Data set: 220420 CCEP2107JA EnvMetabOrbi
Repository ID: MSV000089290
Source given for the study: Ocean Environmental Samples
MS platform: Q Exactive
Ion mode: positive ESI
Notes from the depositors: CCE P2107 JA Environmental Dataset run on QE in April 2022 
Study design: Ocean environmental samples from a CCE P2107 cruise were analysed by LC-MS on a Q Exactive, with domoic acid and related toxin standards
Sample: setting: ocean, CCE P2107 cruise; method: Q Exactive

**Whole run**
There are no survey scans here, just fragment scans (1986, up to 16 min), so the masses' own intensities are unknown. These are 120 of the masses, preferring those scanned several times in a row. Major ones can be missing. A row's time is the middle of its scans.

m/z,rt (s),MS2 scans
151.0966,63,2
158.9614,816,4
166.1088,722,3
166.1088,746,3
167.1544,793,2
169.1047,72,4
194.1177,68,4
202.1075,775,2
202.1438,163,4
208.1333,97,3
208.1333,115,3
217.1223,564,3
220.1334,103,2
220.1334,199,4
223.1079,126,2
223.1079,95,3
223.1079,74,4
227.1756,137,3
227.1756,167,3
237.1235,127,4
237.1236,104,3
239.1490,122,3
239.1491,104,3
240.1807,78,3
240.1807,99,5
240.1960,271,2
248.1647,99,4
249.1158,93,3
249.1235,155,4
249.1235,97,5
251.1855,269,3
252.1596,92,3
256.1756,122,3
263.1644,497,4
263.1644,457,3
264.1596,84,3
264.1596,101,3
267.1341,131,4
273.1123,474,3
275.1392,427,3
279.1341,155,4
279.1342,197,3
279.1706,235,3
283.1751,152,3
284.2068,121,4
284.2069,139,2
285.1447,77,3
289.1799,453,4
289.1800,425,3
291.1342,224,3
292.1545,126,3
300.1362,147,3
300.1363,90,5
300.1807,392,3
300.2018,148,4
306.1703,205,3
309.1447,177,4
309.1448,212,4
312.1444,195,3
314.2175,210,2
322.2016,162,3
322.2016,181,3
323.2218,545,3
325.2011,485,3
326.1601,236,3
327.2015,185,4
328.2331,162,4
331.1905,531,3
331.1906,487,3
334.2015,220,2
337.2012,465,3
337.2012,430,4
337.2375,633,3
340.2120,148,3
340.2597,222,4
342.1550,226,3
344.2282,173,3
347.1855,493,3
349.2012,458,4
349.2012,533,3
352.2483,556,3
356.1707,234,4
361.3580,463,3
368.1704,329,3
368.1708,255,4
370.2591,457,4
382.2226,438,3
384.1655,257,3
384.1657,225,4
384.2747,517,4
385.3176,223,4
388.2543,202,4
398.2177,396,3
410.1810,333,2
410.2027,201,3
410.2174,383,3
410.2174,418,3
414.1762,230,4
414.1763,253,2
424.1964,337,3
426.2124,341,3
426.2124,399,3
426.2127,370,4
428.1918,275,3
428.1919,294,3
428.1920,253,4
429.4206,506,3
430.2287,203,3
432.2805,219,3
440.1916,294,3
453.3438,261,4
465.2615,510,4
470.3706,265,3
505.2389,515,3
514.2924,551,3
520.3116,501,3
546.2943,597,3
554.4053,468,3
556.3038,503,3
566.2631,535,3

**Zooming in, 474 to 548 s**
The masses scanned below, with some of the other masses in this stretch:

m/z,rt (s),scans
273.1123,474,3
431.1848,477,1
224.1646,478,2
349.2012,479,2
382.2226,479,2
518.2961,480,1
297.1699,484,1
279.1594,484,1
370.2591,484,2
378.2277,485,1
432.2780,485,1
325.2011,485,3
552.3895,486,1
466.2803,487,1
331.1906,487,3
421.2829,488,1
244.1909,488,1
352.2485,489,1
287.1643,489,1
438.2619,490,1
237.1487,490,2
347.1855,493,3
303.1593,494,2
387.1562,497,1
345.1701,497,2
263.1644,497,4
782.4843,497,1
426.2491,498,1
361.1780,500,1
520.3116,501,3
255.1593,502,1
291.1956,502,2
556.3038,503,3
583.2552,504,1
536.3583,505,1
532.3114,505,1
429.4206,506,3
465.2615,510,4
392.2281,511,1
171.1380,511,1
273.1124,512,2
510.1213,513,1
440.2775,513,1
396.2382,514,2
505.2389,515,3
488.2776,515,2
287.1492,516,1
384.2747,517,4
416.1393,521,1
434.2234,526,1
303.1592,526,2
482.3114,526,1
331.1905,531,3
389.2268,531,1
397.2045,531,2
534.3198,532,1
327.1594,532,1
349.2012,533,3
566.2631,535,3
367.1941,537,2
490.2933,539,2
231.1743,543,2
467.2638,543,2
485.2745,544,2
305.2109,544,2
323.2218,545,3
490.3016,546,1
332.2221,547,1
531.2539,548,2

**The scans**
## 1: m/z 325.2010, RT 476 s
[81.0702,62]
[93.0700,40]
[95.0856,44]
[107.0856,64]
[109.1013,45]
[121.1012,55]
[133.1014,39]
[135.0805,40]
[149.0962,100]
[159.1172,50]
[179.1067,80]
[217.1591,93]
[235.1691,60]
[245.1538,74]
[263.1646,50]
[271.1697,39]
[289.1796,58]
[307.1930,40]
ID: The ion is C18H29O5+. Estimated probability 1.00.
Peak formulas, by exact mass:
  81.0702 C6H9+
  93.0700 C7H9+
  95.0856 C7H11+
  107.0856 C8H11+
  109.1013 C8H13+
  135.0805 C9H11O+
  149.0962 C10H13O+
  159.1172 C12H15+
  179.1067 C11H15O2+
  217.1591 C15H21O+
  235.1691 C15H23O2+
  245.1538 C16H21O2+
  263.1646 C16H23O3+
  271.1697 C18H23O2+
  289.1796 C18H25O3+

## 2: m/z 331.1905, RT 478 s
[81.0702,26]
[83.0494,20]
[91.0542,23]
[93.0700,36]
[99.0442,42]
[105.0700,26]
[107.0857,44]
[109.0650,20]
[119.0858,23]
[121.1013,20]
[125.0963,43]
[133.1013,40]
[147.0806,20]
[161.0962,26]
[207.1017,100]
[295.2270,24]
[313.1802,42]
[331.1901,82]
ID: The ion is C20H27O4+. Estimated probability 1.00.
Peak formulas, by exact mass:
  81.0702 C6H9+
  83.0494 C5H7O+
  91.0542 C7H7+
  93.0700 C7H9+
  99.0442 C5H7O2+
  105.0700 C8H9+
  107.0857 C8H11+
  109.0650 C7H9O+
  119.0858 C9H11+
  125.0963 C8H13O+
  147.0806 C10H11O+
  161.0962 C11H13O+
  207.1017 C12H15O3+
  313.1802 C20H25O3+
  331.1901 C20H27O4+ (precursor)

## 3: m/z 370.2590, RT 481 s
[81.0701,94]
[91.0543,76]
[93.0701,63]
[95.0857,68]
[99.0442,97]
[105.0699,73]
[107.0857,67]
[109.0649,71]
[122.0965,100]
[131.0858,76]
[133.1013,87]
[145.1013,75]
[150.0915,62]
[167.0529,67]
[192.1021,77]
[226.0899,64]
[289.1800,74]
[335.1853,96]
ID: The ion is C20H36NO5+. Estimated probability 0.96.
Peak formulas, by exact mass:
  81.0701 C6H9+
  91.0543 C7H7+
  93.0701 C7H9+
  95.0857 C7H11+
  99.0442 C5H7O2+
  105.0699 C8H9+
  107.0857 C8H11+
  109.0649 C7H9O+
  131.0858 C10H11+
  150.0915 C9H12NO+
  192.1021 C11H14NO2+
  289.1800 C18H25O3+

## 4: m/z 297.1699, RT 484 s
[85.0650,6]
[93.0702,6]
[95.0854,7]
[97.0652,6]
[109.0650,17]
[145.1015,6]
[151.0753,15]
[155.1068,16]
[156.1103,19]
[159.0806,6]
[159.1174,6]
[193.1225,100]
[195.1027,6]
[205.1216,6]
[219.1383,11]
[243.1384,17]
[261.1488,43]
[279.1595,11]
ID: The ion is C16H25O5+. Estimated probability 1.00.
Peak formulas, by exact mass:
  85.0650 C5H9O+
  93.0702 C7H9+
  95.0854 C7H11+
  97.0652 C6H9O+
  109.0650 C7H9O+
  151.0753 C9H11O2+
  155.1068 C9H15O2+
  159.0806 C11H11O+
  159.1174 C12H15+
  193.1225 C12H17O2+
  195.1027 C11H15O3+
  205.1216 C13H17O2+
  219.1383 C14H19O2+
  243.1384 C16H19O2+
  261.1488 C16H21O3+
  279.1595 C16H23O4+

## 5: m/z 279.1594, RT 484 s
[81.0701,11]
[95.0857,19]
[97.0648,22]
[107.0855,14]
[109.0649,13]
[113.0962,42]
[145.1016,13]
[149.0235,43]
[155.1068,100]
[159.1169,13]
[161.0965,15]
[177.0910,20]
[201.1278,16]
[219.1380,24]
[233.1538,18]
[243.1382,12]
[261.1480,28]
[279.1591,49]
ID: The ion is C16H23O4+. Estimated probability 1.00.
Peak formulas, by exact mass:
  81.0701 C6H9+
  95.0857 C7H11+
  97.0648 C6H9O+
  107.0855 C8H11+
  109.0649 C7H9O+
  113.0962 C7H13O+
  149.0235 C8H5O3+
  155.1068 C9H15O2+
  159.1169 C12H15+
  161.0965 C11H13O+
  177.0910 C11H13O2+
  201.1278 C14H17O+
  219.1380 C14H19O2+
  233.1538 C15H21O2+
  243.1382 C16H19O2+
  261.1480 C16H21O3+
  279.1591 C16H23O4+ (precursor)

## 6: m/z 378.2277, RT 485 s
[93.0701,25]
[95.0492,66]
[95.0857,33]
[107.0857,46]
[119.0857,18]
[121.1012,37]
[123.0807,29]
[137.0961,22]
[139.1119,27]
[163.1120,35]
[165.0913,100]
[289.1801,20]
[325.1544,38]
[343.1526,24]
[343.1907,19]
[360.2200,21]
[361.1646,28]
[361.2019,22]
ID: The ion is C21H32NO5+. Estimated probability 0.99.
Peak formulas, by exact mass:
  93.0701 C7H9+
  95.0492 C6H7O+
  95.0857 C7H11+
  107.0857 C8H11+
  119.0857 C9H11+
  123.0807 C8H11O+
  137.0961 C9H13O+
  139.1119 C9H15O+
  163.1120 C11H15O+
  165.0913 C10H13O2+
  289.1801 C18H25O3+
  343.1907 C21H27O4+
  361.2019 C21H29O5+

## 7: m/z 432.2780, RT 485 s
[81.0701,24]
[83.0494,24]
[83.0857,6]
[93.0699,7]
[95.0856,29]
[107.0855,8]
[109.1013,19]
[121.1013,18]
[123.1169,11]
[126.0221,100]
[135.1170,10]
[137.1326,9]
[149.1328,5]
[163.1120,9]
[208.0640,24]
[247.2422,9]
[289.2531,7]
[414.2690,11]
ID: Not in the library, but it fragments like FA 20:3 amide of taurine offset by +18.0106 = +H2O. 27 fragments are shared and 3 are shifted. That gives C22H42NO5S+. Treat the relationship as a lead only.
Peak formulas, by exact mass:
  81.0701 C6H9+
  93.0699 C7H9+
  95.0856 C7H11+
  107.0855 C8H11+
  109.1013 C8H13+
  123.1169 C9H15+
  126.0221 C2H8NO3S+
  135.1170 C10H15+
  137.1326 C10H17+
  149.1328 C11H17+
  163.1120 C11H15O+
  208.0640 C7H14NO4S+
  289.2531 C20H33O+

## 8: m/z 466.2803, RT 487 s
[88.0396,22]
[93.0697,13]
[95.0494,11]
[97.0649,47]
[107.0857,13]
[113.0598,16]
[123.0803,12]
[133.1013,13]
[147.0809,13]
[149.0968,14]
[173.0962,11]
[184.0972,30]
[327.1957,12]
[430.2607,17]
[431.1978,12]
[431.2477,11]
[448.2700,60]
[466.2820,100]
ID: The ion is C25H40NO7+. Estimated probability 0.99.
Peak formulas, by exact mass:
  88.0396 C3H6NO2+
  93.0697 C7H9+
  95.0494 C6H7O+
  97.0649 C6H9O+
  107.0857 C8H11+
  113.0598 C6H9O2+
  123.0803 C8H11O+
  147.0809 C10H11O+
  149.0968 C10H13O+
  173.0962 C12H13O+
  184.0972 C9H14NO3+
  448.2700 C25H38NO6+
  466.2820 C25H40NO7+ (precursor)

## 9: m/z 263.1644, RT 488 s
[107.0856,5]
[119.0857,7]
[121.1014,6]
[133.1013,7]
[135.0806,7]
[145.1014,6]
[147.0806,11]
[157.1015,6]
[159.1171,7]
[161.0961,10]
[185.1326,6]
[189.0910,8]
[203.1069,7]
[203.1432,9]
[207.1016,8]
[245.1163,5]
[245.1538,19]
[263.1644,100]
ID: The ion is C16H23O3+. Estimated probability 1.00.
Peak formulas, by exact mass:
  107.0856 C8H11+
  119.0857 C9H11+
  135.0806 C9H11O+
  147.0806 C10H11O+
  157.1015 C12H13+
  159.1171 C12H15+
  161.0961 C11H13O+
  185.1326 C14H17+
  189.0910 C12H13O2+
  203.1069 C13H15O2+
  203.1432 C14H19O+
  207.1016 C12H15O3+
  245.1538 C16H21O2+
  263.1644 C16H23O3+ (precursor)

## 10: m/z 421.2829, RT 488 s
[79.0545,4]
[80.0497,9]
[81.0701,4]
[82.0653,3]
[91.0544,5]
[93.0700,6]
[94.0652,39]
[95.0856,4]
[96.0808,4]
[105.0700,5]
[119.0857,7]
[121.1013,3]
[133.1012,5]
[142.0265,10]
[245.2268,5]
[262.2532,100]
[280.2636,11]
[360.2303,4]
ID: Ion C20H42N2O5P+, likely [M+H]+ of C20H41N2O5P; structure open. Estimated probability 0.98.
Structure candidates for C20H41N2O5P [M+H]+, most likely first:
  CCCCCCCCCC=CCCC=CC(O)C(N)COP(=O)(O)OCCN (in silico) (0.16)
  none of these (0.84)
Peak formulas, by exact mass:
  80.0497 C5H6N+
  81.0701 C6H9+
  91.0544 C7H7+
  93.0700 C7H9+
  94.0652 C6H8N+
  96.0808 C6H10N+
  105.0700 C8H9+
  119.0857 C9H11+
  142.0265 C2H9NO4P+
  245.2268 C18H29+
  262.2532 C18H32N+
  280.2636 C18H34NO+

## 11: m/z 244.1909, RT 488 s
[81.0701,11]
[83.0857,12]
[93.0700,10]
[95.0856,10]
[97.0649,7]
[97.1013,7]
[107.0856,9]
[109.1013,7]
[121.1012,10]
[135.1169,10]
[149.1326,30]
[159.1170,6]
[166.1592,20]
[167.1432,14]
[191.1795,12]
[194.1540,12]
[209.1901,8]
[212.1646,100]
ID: Ion C13H26NO3+, likely [M+H]+ of C13H25NO3; structure open. Estimated probability 0.98. Class: Fatty Acyls.
Peak formulas, by exact mass:
  81.0701 C6H9+
  83.0857 C6H11+
  93.0700 C7H9+
  95.0856 C7H11+
  97.0649 C6H9O+
  97.1013 C7H13+
  107.0856 C8H11+
  109.1013 C8H13+
  135.1169 C10H15+
  149.1326 C11H17+
  159.1170 C12H15+
  166.1592 C11H20N+
  167.1432 C11H19O+
  194.1540 C12H20NO+
  212.1646 C12H22NO2+

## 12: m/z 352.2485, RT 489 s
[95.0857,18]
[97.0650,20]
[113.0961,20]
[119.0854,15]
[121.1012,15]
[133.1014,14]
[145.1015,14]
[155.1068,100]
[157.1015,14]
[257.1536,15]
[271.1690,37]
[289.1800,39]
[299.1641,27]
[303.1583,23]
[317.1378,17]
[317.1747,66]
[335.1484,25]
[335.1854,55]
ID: Ion C20H34NO4+, likely [M+NH4]+ of C20H30O4; structure open. Estimated probability 0.95.
Peak formulas, by exact mass:
  95.0857 C7H11+
  97.0650 C6H9O+
  113.0961 C7H13O+
  119.0854 C9H11+
  155.1068 C9H15O2+
  157.1015 C12H13+
  257.1536 C17H21O2+
  271.1690 C18H23O2+
  289.1800 C18H25O3+

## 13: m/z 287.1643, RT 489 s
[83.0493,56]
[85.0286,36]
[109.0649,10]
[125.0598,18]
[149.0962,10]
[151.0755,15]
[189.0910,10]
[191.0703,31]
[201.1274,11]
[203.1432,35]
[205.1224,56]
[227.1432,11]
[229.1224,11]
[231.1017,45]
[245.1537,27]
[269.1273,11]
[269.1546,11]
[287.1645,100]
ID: The ion is C18H23O3+. Estimated probability 0.99.
Peak formulas, by exact mass:
  83.0493 C5H7O+
  85.0286 C4H5O2+
  109.0649 C7H9O+
  125.0598 C7H9O2+
  149.0962 C10H13O+
  151.0755 C9H11O2+
  189.0910 C12H13O2+
  191.0703 C11H11O3+
  201.1274 C14H17O+
  203.1432 C14H19O+
  205.1224 C13H17O2+
  227.1432 C16H19O+
  229.1224 C15H17O2+
  231.1017 C14H15O3+
  245.1537 C16H21O2+
  269.1546 C18H21O2+
  287.1645 C18H23O3+ (precursor)

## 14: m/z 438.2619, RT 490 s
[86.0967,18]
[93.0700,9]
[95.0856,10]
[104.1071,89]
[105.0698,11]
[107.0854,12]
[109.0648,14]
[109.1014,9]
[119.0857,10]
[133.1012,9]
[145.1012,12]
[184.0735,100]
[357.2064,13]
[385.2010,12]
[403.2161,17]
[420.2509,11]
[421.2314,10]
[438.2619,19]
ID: LPC 12:1, C20H40NO7P, [M+H]+; lysophosphatidylcholine by its class-specific fragments.
Peak formulas, by exact mass:
  86.0967 C5H12N+
  93.0700 C7H9+
  95.0856 C7H11+
  104.1071 C5H14NO+
  105.0698 C8H9+
  107.0854 C8H11+
  109.0648 C7H9O+
  109.1014 C8H13+
  119.0857 C9H11+
  184.0735 C5H15NO4P+
  357.2064 C18H32NO4P+•
  420.2509 C20H39NO6P+
  438.2619 C20H41NO7P+ (precursor)

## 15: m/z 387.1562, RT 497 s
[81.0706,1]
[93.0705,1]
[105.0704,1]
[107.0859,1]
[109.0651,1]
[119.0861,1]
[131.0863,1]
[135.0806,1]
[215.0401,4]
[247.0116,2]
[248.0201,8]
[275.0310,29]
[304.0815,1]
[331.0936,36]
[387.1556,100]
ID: Tentative composition C21H27N2OS2+. Estimated probability 0.54.
Peak formulas, by exact mass:
  215.0401 C12H9NOS+•
  248.0201 C12H10NOS2+
  275.0310 C13H11N2OS2+
  331.0936 C17H19N2OS2+
  387.1556 C21H27N2OS2+ (precursor)

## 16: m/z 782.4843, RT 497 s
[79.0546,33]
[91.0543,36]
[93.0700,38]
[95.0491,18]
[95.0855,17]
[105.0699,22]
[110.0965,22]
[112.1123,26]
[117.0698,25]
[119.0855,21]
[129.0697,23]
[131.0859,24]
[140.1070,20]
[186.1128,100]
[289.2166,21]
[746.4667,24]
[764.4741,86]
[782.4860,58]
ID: Losses from the precursor: H2O to 764.4741. Small ions: 140.1070 C8H14NO+, 131.0859 C10H11+, 129.0697 C10H9+, 119.0855 C9H11+, 117.0698 C9H9+, 112.1123 C7H14N+, 110.0965 C7H12N+, 105.0699 C8H9+, 95.0855 C7H11+, 95.0491 C6H7O+, 93.0700 C7H9+, 91.0543 C7H7+, 79.0546 C6H7+. Possible markers: 91.0543 (benzyl or tropylium).

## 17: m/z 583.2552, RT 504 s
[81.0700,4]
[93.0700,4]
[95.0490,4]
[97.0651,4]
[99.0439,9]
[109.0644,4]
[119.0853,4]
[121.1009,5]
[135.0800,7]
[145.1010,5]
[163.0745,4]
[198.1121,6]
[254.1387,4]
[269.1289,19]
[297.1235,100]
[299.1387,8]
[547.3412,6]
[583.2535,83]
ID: Ion C33H35N4O6+, likely [M+H]+ of C33H34N4O6; structure open. Estimated probability 0.80.
Structure candidates for C33H34N4O6 [M+H]+, most likely first:
  COc1cn2c(c(Cc3c4n(cc(OC)c3=O)-c3c(ccnc3CC(C)C)C4O)c1=O)C(=O)c1ccnc(CC(C)C)c1-2 (in silico) (0.05)
  C=CC1=C(C)C(=O)NC1=Cc1[nH]c(Cc2[nH]c3c(c2CCC(=O)O)C(C)C2=C(C=C)C(=O)NC2=C3)c(CCC(=O)O)c1C (0.05)
  none of these (0.90)
Peak formulas, by exact mass:
  95.0490 C6H7O+
  99.0439 C5H7O2+
  119.0853 C9H11+
  135.0800 C9H11O+
  198.1121 C10H16NO3+
  269.1289 C16H17N2O2+
  297.1235 C17H17N2O3+
  299.1387 C17H19N2O3+
  583.2535 C33H35N4O6+ (precursor)

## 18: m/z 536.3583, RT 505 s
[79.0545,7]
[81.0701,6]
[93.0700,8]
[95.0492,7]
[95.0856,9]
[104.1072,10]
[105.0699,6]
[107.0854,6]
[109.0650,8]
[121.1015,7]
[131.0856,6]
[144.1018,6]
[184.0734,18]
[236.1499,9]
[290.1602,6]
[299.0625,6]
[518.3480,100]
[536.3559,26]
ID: Tentative composition C30H50NO7+. The call may need more than this one scan. Estimated probability 0.72.
Peak formulas, by exact mass:
  79.0545 C6H7+
  81.0701 C6H9+
  93.0700 C7H9+
  95.0492 C6H7O+
  95.0856 C7H11+
  104.1072 C5H14NO+
  105.0699 C8H9+
  107.0854 C8H11+
  109.0650 C7H9O+
  131.0856 C10H11+
  144.1018 C7H14NO2+
  236.1499 C10H22NO5+
  290.1602 C13H24NO6+
  518.3480 C30H48NO6+
  536.3559 C30H50NO7+ (precursor)

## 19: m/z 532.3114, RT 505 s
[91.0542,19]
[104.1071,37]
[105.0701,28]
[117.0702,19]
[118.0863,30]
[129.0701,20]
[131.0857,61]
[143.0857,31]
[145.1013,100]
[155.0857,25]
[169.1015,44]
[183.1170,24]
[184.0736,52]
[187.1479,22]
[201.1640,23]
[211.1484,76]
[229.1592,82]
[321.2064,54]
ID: Candidate ion formulas, none certain: C26H46NO10+ 0.73. Under C26H46NO10+: fragment formulas: 321.2064 C19H29O4+, 229.1592 C16H21O+, 211.1484 C16H19+, 201.1640 C15H21+, 187.1479 C14H19+, 183.1170 C14H15+, 169.1015 C13H13+, 155.0857 C12H11+, 143.0857 C11H11+, 131.0857 C10H11+, 129.0701 C10H9+, 117.0702 C9H9+, 105.0701 C8H9+, 91.0542 C7H7+.

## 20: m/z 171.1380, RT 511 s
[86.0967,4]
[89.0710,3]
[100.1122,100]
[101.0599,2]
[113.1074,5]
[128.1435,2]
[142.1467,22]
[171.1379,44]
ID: Ion C10H19O2+, likely [M+H]+ of C10H18O2; structure open. Some main peaks are unassigned, so the spectrum may be mixed.

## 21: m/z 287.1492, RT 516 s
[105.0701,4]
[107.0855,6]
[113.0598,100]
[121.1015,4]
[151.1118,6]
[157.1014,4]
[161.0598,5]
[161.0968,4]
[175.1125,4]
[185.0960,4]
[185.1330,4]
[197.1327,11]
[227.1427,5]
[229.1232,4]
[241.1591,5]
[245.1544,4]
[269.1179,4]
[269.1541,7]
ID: Tentative composition C14H23O6+. Estimated probability 0.58.
Structure candidates for C14H22O6 [M+H]+, most likely first:
  C=C(C)C(=O)OCCOCCOCCOC(=O)C(=C)C (0.38)
  none of these (0.62)
Peak formulas, by exact mass:
  107.0855 C8H11+
  113.0598 C6H9O2+
  151.1118 C10H15O+
  161.0968 C11H13O+
  175.1125 C12H15O+

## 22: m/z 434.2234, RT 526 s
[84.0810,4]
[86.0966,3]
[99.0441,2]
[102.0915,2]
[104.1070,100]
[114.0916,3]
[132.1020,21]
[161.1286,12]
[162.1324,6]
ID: Candidate ion formulas, none certain: C16H36NO12+ 0.43. Small ions: 161.1286 C7H17N2O2+, 132.1020 C6H14NO2+, 104.1070 C5H14NO+. Possible markers: 104.1070 (choline).

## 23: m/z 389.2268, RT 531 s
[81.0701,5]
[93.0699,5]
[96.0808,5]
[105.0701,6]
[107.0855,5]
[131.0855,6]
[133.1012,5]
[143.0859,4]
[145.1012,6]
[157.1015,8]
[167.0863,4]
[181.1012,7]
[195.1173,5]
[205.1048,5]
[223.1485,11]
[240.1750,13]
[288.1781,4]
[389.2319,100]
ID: Small ions: 157.1015 C12H13+, 143.0859 C11H11+, 131.0855 C10H11+, 107.0855 C8H11+, 105.0701 C8H9+, 96.0808 C6H10N+, 93.0699 C7H9+, 81.0701 C6H9+.

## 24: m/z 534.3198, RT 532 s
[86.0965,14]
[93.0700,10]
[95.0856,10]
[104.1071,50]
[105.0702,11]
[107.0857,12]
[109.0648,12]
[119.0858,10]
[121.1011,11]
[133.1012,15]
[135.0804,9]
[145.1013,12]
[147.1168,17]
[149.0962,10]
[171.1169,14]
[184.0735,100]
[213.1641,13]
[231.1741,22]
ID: Tentative composition C26H49NO8P+. The call may need more than this one scan. Estimated probability 0.75.
Structure candidates for C26H48NO8P [M+H]+, most likely first:
  CCCc1oc(CCCCCCCCC(=O)OCC(O)COP(=O)([O-])OCC[N+](C)(C)C)c(C)c1C (in silico) (0.04)
  CCCc1oc(CCCCCCCCC(=O)OC(CO)COP(=O)([O-])OCC[N+](C)(C)C)c(C)c1C (in silico) (0.03)
  none of these (0.93)
Peak formulas, by exact mass:
  86.0965 C5H12N+
  93.0700 C7H9+
  95.0856 C7H11+
  104.1071 C5H14NO+
  105.0702 C8H9+
  107.0857 C8H11+
  109.0648 C7H9O+
  119.0858 C9H11+
  135.0804 C9H11O+
  147.1168 C11H15+
  149.0962 C10H13O+
  171.1169 C13H15+
  184.0735 C5H15NO4P+
  213.1641 C16H21+
  231.1741 C16H23O+

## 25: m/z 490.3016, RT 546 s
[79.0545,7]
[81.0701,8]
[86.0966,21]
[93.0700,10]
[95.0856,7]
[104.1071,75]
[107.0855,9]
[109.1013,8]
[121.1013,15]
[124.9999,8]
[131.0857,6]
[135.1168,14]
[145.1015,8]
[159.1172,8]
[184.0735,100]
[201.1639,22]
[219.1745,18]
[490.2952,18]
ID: Small ions: 159.1172 C12H15+, 135.1168 C10H15+, 131.0857 C10H11+, 109.1013 C8H13+, 107.0855 C8H11+, 104.1071 C5H14NO+, 95.0856 C7H11+, 93.0700 C7H9+, 86.0966 C5H12N+, 81.0701 C6H9+, 79.0545 C6H7+. Possible markers: 104.1071 (choline).

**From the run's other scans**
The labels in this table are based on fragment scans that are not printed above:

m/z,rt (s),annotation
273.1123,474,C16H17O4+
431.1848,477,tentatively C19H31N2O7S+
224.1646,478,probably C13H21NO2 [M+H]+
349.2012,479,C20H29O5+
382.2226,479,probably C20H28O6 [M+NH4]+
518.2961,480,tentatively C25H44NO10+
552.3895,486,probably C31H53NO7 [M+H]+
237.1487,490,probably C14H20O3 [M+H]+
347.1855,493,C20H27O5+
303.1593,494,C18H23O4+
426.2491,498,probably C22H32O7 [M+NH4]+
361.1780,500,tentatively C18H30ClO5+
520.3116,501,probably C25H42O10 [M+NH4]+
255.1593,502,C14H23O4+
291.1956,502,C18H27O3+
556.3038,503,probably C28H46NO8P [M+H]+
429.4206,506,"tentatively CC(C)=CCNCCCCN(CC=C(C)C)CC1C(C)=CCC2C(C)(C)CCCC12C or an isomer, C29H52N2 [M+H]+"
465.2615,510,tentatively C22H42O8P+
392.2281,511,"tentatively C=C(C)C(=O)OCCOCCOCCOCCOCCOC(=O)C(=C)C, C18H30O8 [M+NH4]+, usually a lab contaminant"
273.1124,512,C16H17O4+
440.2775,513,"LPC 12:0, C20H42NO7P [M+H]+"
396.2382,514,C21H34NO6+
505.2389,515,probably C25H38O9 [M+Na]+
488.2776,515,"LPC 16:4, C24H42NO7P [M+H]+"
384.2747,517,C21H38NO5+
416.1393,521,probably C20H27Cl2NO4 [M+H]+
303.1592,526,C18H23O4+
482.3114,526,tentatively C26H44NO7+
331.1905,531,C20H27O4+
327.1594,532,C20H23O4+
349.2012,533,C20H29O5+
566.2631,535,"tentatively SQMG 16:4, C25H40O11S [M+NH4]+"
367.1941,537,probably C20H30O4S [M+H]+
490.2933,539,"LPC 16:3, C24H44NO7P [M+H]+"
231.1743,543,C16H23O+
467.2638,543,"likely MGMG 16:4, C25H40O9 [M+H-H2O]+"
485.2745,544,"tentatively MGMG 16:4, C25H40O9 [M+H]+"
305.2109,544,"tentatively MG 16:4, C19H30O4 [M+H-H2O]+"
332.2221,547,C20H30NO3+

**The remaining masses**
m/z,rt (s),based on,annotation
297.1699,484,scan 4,C16H25O5+
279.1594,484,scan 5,C16H23O4+
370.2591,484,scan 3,C20H36NO5+
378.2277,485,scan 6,C21H32NO5+
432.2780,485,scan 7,C22H42NO5S+
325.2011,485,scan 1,C18H29O5+
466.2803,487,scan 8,C25H40NO7+
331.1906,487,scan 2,C20H27O4+
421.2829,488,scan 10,probably C20H41N2O5P [M+H]+
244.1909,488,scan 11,probably C13H25NO3 [M+H]+
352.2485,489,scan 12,probably C20H30O4 [M+NH4]+
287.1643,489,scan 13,C18H23O3+
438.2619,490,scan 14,"LPC 12:1, C20H40NO7P [M+H]+"
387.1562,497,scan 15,tentatively C21H27N2OS2+
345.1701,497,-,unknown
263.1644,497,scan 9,C16H23O3+
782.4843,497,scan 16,unknown
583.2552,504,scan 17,probably C33H34N4O6 [M+H]+
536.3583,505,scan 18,tentatively C30H50NO7+
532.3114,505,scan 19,unknown
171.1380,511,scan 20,probably C10H18O2 [M+H]+ (the spectrum may be mixed)
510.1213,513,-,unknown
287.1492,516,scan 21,tentatively C14H23O6+
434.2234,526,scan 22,unknown
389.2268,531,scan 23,unknown
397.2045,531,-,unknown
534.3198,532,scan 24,tentatively C26H49NO8P+
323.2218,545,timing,probably [M+H]+ of the molecule that gives 305.2109 (tentatively MG 16:4)
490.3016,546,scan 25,unknown
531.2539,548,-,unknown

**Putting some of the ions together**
- At 544 s, 2 masses probably come from one molecule, tentatively MG 16:4 (C19H30O4): 305.2109 [M+H-H2O]+ and 323.2218 [M+H]+.